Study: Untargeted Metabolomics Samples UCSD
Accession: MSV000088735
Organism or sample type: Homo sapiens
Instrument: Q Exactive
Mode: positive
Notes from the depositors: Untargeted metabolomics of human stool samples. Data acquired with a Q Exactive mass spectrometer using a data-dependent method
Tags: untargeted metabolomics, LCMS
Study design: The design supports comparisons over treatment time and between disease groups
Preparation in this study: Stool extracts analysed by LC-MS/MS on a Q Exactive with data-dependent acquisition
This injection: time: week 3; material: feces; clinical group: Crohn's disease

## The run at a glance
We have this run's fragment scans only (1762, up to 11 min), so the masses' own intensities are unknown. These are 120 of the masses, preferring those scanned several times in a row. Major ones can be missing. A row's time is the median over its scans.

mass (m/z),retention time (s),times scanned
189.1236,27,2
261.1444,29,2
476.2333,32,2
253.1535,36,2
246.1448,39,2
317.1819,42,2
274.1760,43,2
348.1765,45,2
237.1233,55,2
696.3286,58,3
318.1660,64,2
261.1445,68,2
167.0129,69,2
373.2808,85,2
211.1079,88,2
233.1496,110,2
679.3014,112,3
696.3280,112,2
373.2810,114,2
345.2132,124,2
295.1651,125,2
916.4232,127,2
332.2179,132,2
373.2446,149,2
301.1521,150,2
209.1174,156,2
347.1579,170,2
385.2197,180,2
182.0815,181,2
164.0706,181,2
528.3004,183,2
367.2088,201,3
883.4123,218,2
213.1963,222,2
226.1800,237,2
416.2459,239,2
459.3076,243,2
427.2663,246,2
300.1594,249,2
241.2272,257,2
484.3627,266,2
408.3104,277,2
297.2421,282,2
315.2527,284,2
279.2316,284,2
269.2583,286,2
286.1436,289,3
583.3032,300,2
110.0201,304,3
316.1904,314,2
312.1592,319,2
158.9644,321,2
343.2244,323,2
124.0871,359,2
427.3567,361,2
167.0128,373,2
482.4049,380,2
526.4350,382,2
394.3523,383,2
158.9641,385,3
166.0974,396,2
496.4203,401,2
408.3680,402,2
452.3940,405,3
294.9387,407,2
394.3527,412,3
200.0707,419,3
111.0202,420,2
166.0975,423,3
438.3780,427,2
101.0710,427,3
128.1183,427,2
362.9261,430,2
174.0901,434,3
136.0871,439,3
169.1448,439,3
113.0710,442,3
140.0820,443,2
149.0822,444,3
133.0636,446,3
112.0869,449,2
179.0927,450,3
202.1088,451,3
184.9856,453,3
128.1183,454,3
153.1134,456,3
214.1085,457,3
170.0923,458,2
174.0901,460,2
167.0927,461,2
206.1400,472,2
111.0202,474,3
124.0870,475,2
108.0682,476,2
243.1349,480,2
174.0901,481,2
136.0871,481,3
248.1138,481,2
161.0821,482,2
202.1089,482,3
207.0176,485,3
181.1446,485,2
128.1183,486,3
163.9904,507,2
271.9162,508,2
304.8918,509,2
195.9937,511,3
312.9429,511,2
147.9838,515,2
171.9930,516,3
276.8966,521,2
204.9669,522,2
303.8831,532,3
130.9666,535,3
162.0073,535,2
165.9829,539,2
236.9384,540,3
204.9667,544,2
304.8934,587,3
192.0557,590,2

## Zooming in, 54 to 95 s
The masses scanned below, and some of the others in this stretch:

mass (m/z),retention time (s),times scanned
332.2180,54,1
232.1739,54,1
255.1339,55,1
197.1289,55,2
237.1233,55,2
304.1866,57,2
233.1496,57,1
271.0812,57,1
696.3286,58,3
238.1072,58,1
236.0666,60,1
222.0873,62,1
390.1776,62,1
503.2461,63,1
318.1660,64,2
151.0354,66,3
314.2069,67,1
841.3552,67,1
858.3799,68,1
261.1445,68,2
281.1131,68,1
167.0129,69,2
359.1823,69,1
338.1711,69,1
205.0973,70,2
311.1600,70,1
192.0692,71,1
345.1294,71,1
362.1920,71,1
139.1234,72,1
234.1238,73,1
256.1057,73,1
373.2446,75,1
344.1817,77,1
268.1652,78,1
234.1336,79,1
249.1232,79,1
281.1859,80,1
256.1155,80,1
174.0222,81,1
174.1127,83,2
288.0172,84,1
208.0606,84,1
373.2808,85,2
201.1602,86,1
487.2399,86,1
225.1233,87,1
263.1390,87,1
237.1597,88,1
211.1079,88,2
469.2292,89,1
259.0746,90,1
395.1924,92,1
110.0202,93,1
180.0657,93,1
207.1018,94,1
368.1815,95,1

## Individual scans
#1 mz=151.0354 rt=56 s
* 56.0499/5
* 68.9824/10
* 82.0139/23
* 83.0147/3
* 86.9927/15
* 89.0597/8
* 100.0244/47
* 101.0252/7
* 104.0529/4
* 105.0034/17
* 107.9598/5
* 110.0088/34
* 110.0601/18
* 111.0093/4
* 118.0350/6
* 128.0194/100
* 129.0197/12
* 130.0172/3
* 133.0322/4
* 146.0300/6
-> Likely magnesium adduct ion: MgC5H7N2O2+.

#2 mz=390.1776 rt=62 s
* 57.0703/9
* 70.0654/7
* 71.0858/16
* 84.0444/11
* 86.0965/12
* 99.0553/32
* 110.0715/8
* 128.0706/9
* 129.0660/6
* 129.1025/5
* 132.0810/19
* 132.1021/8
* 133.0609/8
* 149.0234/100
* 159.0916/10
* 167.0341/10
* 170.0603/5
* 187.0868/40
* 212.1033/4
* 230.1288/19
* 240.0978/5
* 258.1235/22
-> By mass alone: 159.0916 C10H11N2+, 132.1021 C6H14NO2+, 132.0810 C9H10N+, 129.1025 C6H13N2O+, 129.0660 C5H9N2O2+, 128.0706 C6H10NO2+, 110.0715 C5H8N3+, 99.0553 C4H7N2O+, 86.0965 C5H12N+, 84.0444 C4H6NO+, 71.0858 C5H11+, 70.0654 C4H8N+, 57.0703 C4H9+. Candidate ion formulas, none certain: C18H24N5O5+, score 0.25. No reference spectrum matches.

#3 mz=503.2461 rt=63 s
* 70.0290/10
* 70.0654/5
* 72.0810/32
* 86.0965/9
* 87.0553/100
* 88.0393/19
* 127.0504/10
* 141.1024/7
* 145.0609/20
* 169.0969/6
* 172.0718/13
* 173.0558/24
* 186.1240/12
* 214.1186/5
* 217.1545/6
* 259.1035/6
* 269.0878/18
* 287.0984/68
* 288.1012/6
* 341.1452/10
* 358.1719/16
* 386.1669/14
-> Likely formula C20H34N6O9 ([M+H]+, ion C20H35N6O9+).
Peak assignments:
386.1669 = C15H24N5O7+
358.1719 = C14H24N5O6+
341.1452 = C14H21N4O6+
287.0984 = C10H15N4O6+
217.1545 = C10H21N2O3+
214.1186 = C9H16N3O3+
186.1240 = C8H16N3O2+
173.0558 = C6H9N2O4+
172.0718 = C6H10N3O3+
169.0969 = C8H13N2O2+
145.0609 = C5H9N2O3+
141.1024 = C7H13N2O+
127.0504 = C5H7N2O2+
88.0393 = C3H6NO2+
87.0553 = C3H7N2O+
86.0965 = C5H12N+
72.0810 = C4H10N+
70.0654 = C4H8N+
70.0290 = C3H4NO+

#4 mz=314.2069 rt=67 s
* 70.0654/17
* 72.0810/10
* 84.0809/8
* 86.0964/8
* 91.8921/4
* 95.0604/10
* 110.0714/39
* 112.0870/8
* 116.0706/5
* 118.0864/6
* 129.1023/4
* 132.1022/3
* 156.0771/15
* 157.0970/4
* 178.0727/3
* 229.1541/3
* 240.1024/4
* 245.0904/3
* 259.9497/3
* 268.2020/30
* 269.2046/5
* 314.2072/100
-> Composition C15H28N3O4+; not identified further.
Peak assignments:
314.2072 = precursor
268.2020 = C14H26N3O2+ (CH2O2 lost)
229.1541 = C11H21N2O3+ (C4H7NO lost)
157.0970 = C7H13N2O2+
156.0771 = C6H10N3O2+
132.1022 = C6H14NO2+
129.1023 = C6H13N2O+
118.0864 = C5H12NO2+
116.0706 = C5H10NO2+
112.0870 = C5H10N3+
110.0714 = C5H8N3+
95.0604 = C5H7N2+
86.0964 = C5H12N+
84.0809 = C5H10N+
72.0810 = C4H10N+
70.0654 = C4H8N+

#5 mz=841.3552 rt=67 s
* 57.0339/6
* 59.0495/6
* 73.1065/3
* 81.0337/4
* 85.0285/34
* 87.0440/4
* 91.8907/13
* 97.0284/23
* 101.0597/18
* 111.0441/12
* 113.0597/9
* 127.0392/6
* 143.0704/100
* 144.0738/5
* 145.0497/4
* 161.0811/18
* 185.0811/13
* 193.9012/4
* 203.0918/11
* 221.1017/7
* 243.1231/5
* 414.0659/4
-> By mass alone: 161.0811 C7H13O4+, 143.0704 C7H11O3+, 127.0392 C6H7O3+, 113.0597 C6H9O2+, 111.0441 C6H7O2+, 101.0597 C5H9O2+, 97.0284 C5H5O2+, 85.0285 C4H5O2+, 59.0495 C3H7O+, 57.0339 C3H5O+. No confident formula. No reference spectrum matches.

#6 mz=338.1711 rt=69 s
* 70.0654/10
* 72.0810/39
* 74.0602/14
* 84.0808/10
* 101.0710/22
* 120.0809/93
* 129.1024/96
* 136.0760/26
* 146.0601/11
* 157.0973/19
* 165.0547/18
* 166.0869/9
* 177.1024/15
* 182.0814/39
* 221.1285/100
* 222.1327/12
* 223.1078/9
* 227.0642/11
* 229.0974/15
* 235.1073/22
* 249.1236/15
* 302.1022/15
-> Likely formula C16H23N3O5 ([M+H]+, ion C16H24N3O5+).
Peak assignments:
249.1236 = C13H17N2O3+ (C3H7NO2 lost)
235.1073 = C12H15N2O3+
229.0974 = C13H13N2O2+
223.1078 = C11H15N2O3+
221.1285 = C12H17N2O2+
182.0814 = C9H12NO3+
177.1024 = C10H13N2O+
166.0869 = C9H12NO2+
165.0547 = C9H9O3+
157.0973 = C7H13N2O2+
146.0601 = C9H8NO+
136.0760 = C8H10NO+
129.1024 = C6H13N2O+
120.0809 = C8H10N+
101.0710 = C4H9N2O+
84.0808 = C5H10N+
74.0602 = C3H8NO+
72.0810 = C4H10N+
70.0654 = C4H8N+
Ranked candidates for C16H23N3O5 [M+H]+:
Gly-Val-Tyr, CC(C)C(NC(=O)CN)C(=O)NC(Cc1ccc(O)cc1)C(=O)O 0.19
Val-Gly-Tyr, CC(C)C(N)C(=O)NCC(=O)NC(Cc1ccc(O)cc1)C(=O)O 0.04
none of these 0.77

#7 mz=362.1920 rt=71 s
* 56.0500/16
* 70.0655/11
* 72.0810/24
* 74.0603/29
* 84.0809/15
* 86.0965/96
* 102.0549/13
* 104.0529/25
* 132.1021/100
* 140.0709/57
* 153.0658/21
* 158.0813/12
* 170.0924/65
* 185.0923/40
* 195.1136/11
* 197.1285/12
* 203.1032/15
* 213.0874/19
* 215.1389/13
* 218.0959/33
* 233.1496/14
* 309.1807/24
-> Likely formula C15H27N3O7 ([M+H]+, ion C15H28N3O7+).
Peak assignments:
233.1496 = C10H21N2O4+
215.1389 = C10H19N2O3+
213.0874 = C9H13N2O4+
203.1032 = C8H15N2O4+
197.1285 = C10H17N2O2+
195.1136 = C10H15N2O2+
185.0923 = C8H13N2O3+
170.0924 = C7H12N3O2+
158.0813 = C7H12NO3+
153.0658 = C7H9N2O2+
140.0709 = C7H10NO2+
132.1021 = C6H14NO2+
102.0549 = C4H8NO2+
86.0965 = C5H12N+
84.0809 = C5H10N+
74.0603 = C3H8NO+
72.0810 = C4H10N+
70.0655 = C4H8N+
56.0500 = C3H6N+

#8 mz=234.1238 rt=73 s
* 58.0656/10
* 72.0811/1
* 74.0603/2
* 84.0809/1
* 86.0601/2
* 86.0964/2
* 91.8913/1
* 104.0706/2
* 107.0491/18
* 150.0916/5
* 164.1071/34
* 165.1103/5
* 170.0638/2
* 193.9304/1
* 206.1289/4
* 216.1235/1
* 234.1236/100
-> Likely formula C12H15N3O2 ([M+H]+, ion C12H16N3O2+).
Peak assignments:
234.1236 = precursor
206.1289 = C11H16N3O+ (CO lost)
164.1071 = C10H14NO+ (C2H2N2O lost)
150.0916 = C9H12NO+ (C3H4N2O lost)
107.0491 = C7H7O+
104.0706 = C4H10NO2+
86.0964 = C5H12N+
86.0601 = C4H8NO+
74.0603 = C3H8NO+
58.0656 = C3H8N+
Ranked candidates for C12H15N3O2 [M+H]+:
CC1(C)C(=O)NC(=N)N1Cc1cccc(O)c1 0.05
CN1C(N)=NC(=O)C1(C)Cc1ccc(O)cc1 (in silico) 0.05
CC1(CCc2ccc(O)cc2)NC(=O)NC1=N 0.03
none of these 0.87

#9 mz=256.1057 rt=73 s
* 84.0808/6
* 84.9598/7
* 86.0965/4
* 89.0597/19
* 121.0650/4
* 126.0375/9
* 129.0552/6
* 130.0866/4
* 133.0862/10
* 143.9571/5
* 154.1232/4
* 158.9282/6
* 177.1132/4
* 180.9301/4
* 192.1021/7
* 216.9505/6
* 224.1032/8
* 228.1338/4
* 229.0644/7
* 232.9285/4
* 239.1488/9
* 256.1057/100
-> Appears at about the same time as scan 8, and together they fit one molecule, C12H15N3O2, as [M+H]+ there and [M+Na]+ here. That would make the ion C12H15N3NaO2+.

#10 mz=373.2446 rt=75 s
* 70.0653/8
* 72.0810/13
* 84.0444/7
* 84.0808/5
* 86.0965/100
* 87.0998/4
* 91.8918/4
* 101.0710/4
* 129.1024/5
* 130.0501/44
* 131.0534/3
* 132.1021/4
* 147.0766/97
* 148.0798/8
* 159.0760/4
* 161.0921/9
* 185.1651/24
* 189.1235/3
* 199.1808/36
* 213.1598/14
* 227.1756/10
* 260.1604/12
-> Likely formula C17H32N4O5 ([M+H]+, ion C17H33N4O5+).
Peak assignments:
260.1604 = C11H22N3O4+
227.1756 = C12H23N2O2+
213.1598 = C11H21N2O2+
199.1808 = C11H23N2O+
185.1651 = C10H21N2O+
161.0921 = C6H13N2O3+
147.0766 = C5H11N2O3+
132.1021 = C6H14NO2+
130.0501 = C5H8NO3+
129.1024 = C6H13N2O+
101.0710 = C4H9N2O+
86.0965 = C5H12N+
84.0808 = C5H10N+
84.0444 = C4H6NO+
72.0810 = C4H10N+
70.0653 = C4H8N+

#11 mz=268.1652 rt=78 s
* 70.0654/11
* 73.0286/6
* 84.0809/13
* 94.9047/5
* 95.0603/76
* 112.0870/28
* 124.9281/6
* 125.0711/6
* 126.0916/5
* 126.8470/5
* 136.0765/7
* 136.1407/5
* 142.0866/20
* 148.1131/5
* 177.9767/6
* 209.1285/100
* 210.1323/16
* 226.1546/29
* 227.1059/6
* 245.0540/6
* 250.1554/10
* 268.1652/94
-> Likely formula C13H21N3O3 ([M+H]+, ion C13H22N3O3+).
Peak assignments:
268.1652 = precursor
250.1554 = C13H20N3O2+ (H2O lost)
226.1546 = C11H20N3O2+ (C2H2O lost)
209.1285 = C11H17N2O2+ (C2H5NO lost)
148.1131 = C10H14N+
142.0866 = C7H12NO2+
136.0765 = C8H10NO+
126.0916 = C7H12NO+
125.0711 = C6H9N2O+
112.0870 = C5H10N3+
95.0603 = C5H7N2+
84.0809 = C5H10N+
73.0286 = C3H5O2+
70.0654 = C4H8N+
Ranked candidates for C13H21N3O3 [M+H]+:
O=C(O)CCCCCCC(=O)NCCc1cnc[nH]1 (in silico) 0.12
His-C7:0, CCCCCCC(=O)NC(Cc1ncc[nH]1)C(=O)O 0.05
2-(heptanoylamino)-3-(1H-imidazol-5-yl)propanoic acid, CCCCCCC(=O)NC(Cc1cnc[nH]1)C(=O)O (in silico) 0.04
none of these 0.79

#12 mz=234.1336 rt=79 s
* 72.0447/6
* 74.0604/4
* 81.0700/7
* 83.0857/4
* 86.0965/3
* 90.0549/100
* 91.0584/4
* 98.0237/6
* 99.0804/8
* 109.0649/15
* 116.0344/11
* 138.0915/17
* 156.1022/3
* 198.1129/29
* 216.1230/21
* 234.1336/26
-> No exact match. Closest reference: pantothenic acid, CC(C)(CO)C(O)C(=O)NCCC(=O)O ([M+H]+ 220.1179), shifted by +14.0157 (+CH2). That gives C10H19NO5 ([M+H]+). The link is tentative.
Peak assignments:
234.1336 = precursor
216.1230 = C10H18NO4+ (H2O lost)
198.1129 = C10H16NO3+ (2 H2O lost)
156.1022 = C8H14NO2+ (C2H6O3 lost)
138.0915 = C8H12NO+
116.0344 = C4H6NO3+
109.0649 = C7H9O+
99.0804 = C6H11O+
98.0237 = C4H4NO2+
90.0549 = C3H8NO2+
86.0965 = C5H12N+
83.0857 = C6H11+
81.0700 = C6H9+
74.0604 = C3H8NO+
72.0447 = C3H6NO+

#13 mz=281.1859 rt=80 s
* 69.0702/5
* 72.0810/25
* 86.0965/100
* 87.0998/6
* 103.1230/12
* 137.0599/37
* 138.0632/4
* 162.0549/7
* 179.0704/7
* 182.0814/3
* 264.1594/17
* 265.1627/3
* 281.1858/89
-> Likely formula C15H24N2O3 ([M+H]+, ion C15H25N2O3+). Likely class: Phenols.
Peak assignments:
281.1858 = precursor
264.1594 = C15H22NO3+ (NH3 lost)
179.0704 = C10H11O3+
137.0599 = C8H9O2+
103.1230 = C5H15N2+
86.0965 = C5H12N+
72.0810 = C4H10N+
69.0702 = C5H9+
Ranked candidates for C15H24N2O3 [M+H]+:
COc1cc(CCC(=O)NCCCCCN)ccc1O (in silico) 0.21
none of these 0.79

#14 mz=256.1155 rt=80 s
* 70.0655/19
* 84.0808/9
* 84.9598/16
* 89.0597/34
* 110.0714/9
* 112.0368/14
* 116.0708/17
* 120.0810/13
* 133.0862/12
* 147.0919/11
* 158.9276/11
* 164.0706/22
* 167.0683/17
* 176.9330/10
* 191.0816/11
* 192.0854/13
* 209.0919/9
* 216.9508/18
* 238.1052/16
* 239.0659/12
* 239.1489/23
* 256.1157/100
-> Comes out with scan 12, and together they fit one molecule, C10H19NO5, as [M+H]+ there and [M+Na]+ here. That would make the ion C10H19NNaO5+.

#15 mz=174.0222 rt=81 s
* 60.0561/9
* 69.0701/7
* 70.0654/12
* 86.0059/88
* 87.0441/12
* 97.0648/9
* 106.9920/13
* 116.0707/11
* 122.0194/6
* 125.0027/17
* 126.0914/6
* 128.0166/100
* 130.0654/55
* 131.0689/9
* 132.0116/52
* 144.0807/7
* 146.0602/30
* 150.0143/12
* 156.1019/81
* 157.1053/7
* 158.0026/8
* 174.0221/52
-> Composition C6H8NO3S+; not identified further.
Peak assignments:
174.0221 = precursor
132.0116 = C4H6NO2S+ (C2H2O lost)
128.0166 = C5H6NOS+ (CH2O2 lost)
87.0441 = C4H7O2+ (C2HNOS lost)
86.0059 = C3H4NS+ (C3H4O3 lost)
70.0654 = C4H8N+
Ranked candidates for C6H7NO3S [M+H]+:
CC(=O)C1=NC(C(=O)O)CS1 (in silico) 0.16
7-oxo-4-thia-1-azabicyclo[3.2.0]heptane-2-carboxylic acid, O=C(O)C1CSC2CC(=O)N21 0.11
7-oxo-4-thia-1-azabicyclo[3.2.0]heptane-3-carboxylic acid, O=C(O)C1CN2C(=O)CC2S1 0.04
none of these 0.69

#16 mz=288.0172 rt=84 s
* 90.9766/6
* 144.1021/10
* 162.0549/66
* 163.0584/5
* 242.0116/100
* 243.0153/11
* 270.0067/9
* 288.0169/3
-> Likely formula C10H9NO7S ([M+H]+, ion C10H10NO7S+).
Peak assignments:
288.0169 = precursor
270.0067 = C10H8NO6S+ (H2O lost)
242.0116 = C9H8NO5S+ (CH2O2 lost)
162.0549 = C9H8NO2+
Ranked candidates for C10H9NO7S [M+H]+:
O=C(O)CC1C(=O)Nc2ccc(OS(=O)(=O)O)cc21 (in silico) 0.11
none of these 0.89

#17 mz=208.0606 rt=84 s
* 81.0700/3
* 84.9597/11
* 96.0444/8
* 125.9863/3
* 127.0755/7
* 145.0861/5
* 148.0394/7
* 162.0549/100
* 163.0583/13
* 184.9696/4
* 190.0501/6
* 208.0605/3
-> Likely formula C10H9NO4 ([M+H]+, ion C10H10NO4+).
Peak assignments:
208.0605 = precursor
190.0501 = C10H8NO3+ (H2O lost)
162.0549 = C9H8NO2+ (CH2O2 lost)
148.0394 = C8H6NO2+ (C2H4O2 lost)
96.0444 = C5H6NO+

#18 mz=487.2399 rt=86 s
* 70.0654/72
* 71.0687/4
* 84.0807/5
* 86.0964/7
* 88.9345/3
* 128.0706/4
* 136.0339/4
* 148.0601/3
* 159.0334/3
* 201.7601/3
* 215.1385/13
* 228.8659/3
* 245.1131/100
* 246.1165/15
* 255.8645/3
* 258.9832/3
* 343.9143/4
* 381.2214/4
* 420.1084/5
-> Likely formula C21H34N4O9 ([M+H]+, ion C21H35N4O9+). Likely class: Polypeptides.
Peak assignments:
245.1131 = C10H17N2O5+
215.1385 = C10H19N2O3+
86.0964 = C5H12N+
84.0807 = C5H10N+
70.0654 = C4H8N+
Ranked candidates for C21H34N4O9 [M+H]+:
CC(C)CC(N)C(=O)NC(CCC(=O)O)C(=O)N1CCCC1C(=O)NC(CCC(=O)O)C(=O)O (in silico) 0.07
CCC(C)C(N)C(=O)NC(CCC(=O)O)C(=O)N1CCCC1C(=O)NC(CCC(=O)O)C(=O)O (in silico) 0.05
none of these 0.88

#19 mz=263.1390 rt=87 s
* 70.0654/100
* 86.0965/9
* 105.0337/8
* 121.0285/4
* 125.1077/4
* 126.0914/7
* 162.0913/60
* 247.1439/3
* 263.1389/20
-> Best ion formula, uncertain: C14H19N2O3+.
Peak assignments:
263.1389 = precursor
162.0913 = C10H12NO+
126.0914 = C7H12NO+
121.0285 = C7H5O2+
105.0337 = C7H5O+
86.0965 = C5H12N+
70.0654 = C4H8N+

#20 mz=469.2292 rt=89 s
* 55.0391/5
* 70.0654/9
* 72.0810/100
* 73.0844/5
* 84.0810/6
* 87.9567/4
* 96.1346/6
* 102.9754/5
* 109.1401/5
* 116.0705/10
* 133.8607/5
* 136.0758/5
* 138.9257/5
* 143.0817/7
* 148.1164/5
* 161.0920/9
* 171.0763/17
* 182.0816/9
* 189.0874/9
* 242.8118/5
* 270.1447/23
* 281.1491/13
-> Composition C21H33N4O8+; not identified further. Another ion of the same compound would help confirm this.
Peak assignments:
281.1491 = C14H21N2O4+
270.1447 = C12H20N3O4+
189.0874 = C7H13N2O4+
182.0816 = C9H12NO3+
171.0763 = C7H11N2O3+
161.0920 = C6H13N2O3+
143.0817 = C6H11N2O2+
136.0758 = C8H10NO+
116.0705 = C5H10NO2+
84.0810 = C5H10N+
72.0810 = C4H10N+
70.0654 = C4H8N+

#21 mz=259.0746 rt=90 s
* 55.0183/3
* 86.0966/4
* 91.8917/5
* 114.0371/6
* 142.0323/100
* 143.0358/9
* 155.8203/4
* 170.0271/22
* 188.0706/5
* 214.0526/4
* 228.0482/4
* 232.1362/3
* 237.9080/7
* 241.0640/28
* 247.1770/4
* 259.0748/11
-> Likely formula C10H14N2O4S ([M+H]+, ion C10H15N2O4S+). Likely class: Carboxylic acids and derivatives.
Peak assignments:
259.0748 = precursor
241.0640 = C10H13N2O3S+ (H2O lost)
214.0526 = C9H12NO3S+ (CH3NO lost)
170.0271 = C7H8NO2S+ (C3H7NO2 lost)
142.0323 = C6H8NOS+
114.0371 = C5H8NS+
86.0966 = C5H12N+

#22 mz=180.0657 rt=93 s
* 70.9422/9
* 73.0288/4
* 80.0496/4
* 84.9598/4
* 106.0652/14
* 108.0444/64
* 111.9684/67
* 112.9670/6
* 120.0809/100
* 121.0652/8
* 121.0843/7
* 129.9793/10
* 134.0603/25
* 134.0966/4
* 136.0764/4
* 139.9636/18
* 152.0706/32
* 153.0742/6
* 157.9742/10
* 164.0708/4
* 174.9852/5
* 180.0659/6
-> Composition C9H10NO3+; not identified further.
Peak assignments:
180.0659 = precursor
152.0706 = C8H10NO2+ (CO lost)
134.0603 = C8H8NO+ (CH2O2 lost)
121.0652 = C8H9O+ (CHNO2 lost)
108.0444 = C6H6NO+ (C3H4O2 lost)
106.0652 = C7H8N+ (C2H2O3 lost)
73.0288 = C3H5O2+
Ranked candidates:
2-[2-formyl-5-(hydroxymethyl)pyrrol-1-yl]propanoic acid, CC(C(=O)O)n1c(C=O)ccc1CO as [M+H-H2O]+ (in silico) 0.12
CC1C(=O)OCc2ccc(C=O)n21 as [M+H]+ 0.08
none of these 0.80

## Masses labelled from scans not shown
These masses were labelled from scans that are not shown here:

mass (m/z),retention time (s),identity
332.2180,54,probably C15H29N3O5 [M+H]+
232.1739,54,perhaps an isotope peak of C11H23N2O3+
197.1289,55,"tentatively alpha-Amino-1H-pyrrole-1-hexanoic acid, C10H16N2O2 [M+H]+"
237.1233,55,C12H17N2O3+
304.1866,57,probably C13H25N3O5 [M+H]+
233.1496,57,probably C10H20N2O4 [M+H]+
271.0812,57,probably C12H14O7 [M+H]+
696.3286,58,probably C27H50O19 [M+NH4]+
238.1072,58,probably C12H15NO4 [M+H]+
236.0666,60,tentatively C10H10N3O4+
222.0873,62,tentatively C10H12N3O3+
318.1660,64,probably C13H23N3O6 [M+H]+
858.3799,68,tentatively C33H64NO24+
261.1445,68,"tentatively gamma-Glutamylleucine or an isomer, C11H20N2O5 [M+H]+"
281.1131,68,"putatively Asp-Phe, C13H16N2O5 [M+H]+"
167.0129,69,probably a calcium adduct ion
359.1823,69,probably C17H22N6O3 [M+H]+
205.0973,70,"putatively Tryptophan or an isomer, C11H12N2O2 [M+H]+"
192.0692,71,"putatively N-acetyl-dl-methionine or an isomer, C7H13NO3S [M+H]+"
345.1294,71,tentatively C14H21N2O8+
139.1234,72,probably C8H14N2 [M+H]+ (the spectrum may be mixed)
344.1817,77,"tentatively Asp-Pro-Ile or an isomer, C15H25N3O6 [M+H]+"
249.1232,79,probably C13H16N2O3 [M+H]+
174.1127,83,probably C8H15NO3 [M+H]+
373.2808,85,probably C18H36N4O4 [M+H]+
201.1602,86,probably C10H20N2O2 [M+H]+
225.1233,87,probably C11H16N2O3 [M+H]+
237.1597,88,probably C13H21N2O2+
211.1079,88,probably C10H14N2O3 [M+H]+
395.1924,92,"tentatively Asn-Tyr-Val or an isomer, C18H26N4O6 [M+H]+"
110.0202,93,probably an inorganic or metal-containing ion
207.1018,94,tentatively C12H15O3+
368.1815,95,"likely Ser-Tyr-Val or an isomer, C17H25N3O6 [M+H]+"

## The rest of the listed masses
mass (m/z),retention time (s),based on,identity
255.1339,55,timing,probably [M+NH4]+ of the molecule that gives 238.1072 (C12H15NO4)
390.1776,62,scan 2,unknown
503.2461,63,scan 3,probably C20H34N6O9 [M+H]+
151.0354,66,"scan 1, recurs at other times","probably a magnesium adduct ion (perhaps background, or a peak's tail)"
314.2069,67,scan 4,C15H28N3O4+
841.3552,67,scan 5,unknown
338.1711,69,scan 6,probably C16H23N3O5 [M+H]+
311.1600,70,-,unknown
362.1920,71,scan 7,probably C15H27N3O7 [M+H]+
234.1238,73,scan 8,probably C12H15N3O2 [M+H]+
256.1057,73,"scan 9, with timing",probably [M+Na]+ of the molecule that gives 234.1238 (C12H15N3O2)
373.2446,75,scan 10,probably C17H32N4O5 [M+H]+
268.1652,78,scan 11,probably C13H21N3O3 [M+H]+
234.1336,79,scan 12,probably C10H19NO5 [M+H]+
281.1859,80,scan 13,probably C15H24N2O3 [M+H]+
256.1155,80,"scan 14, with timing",probably [M+Na]+ of the molecule that gives 234.1336 (C10H19NO5)
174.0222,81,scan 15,C6H8NO3S+
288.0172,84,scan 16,probably C10H9NO7S [M+H]+
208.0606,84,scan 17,probably C10H9NO4 [M+H]+
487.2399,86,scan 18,probably C21H34N4O9 [M+H]+
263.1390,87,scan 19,tentatively C14H19N2O3+
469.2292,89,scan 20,probably C21H33N4O8+
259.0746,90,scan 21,probably C10H14N2O4S [M+H]+
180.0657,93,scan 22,C9H10NO3+

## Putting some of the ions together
- At 58 s, 2 masses probably come from one molecule, C12H15NO4: 238.1072 [M+H]+ and 255.1339 [M+NH4]+.
- At 73 s, 2 masses probably come from one molecule, C12H15N3O2: 234.1238 [M+H]+ and 256.1057 [M+Na]+.
- At 79 s, 2 masses probably come from one molecule, C10H19NO5: 234.1336 [M+H]+ and 256.1155 [M+Na]+.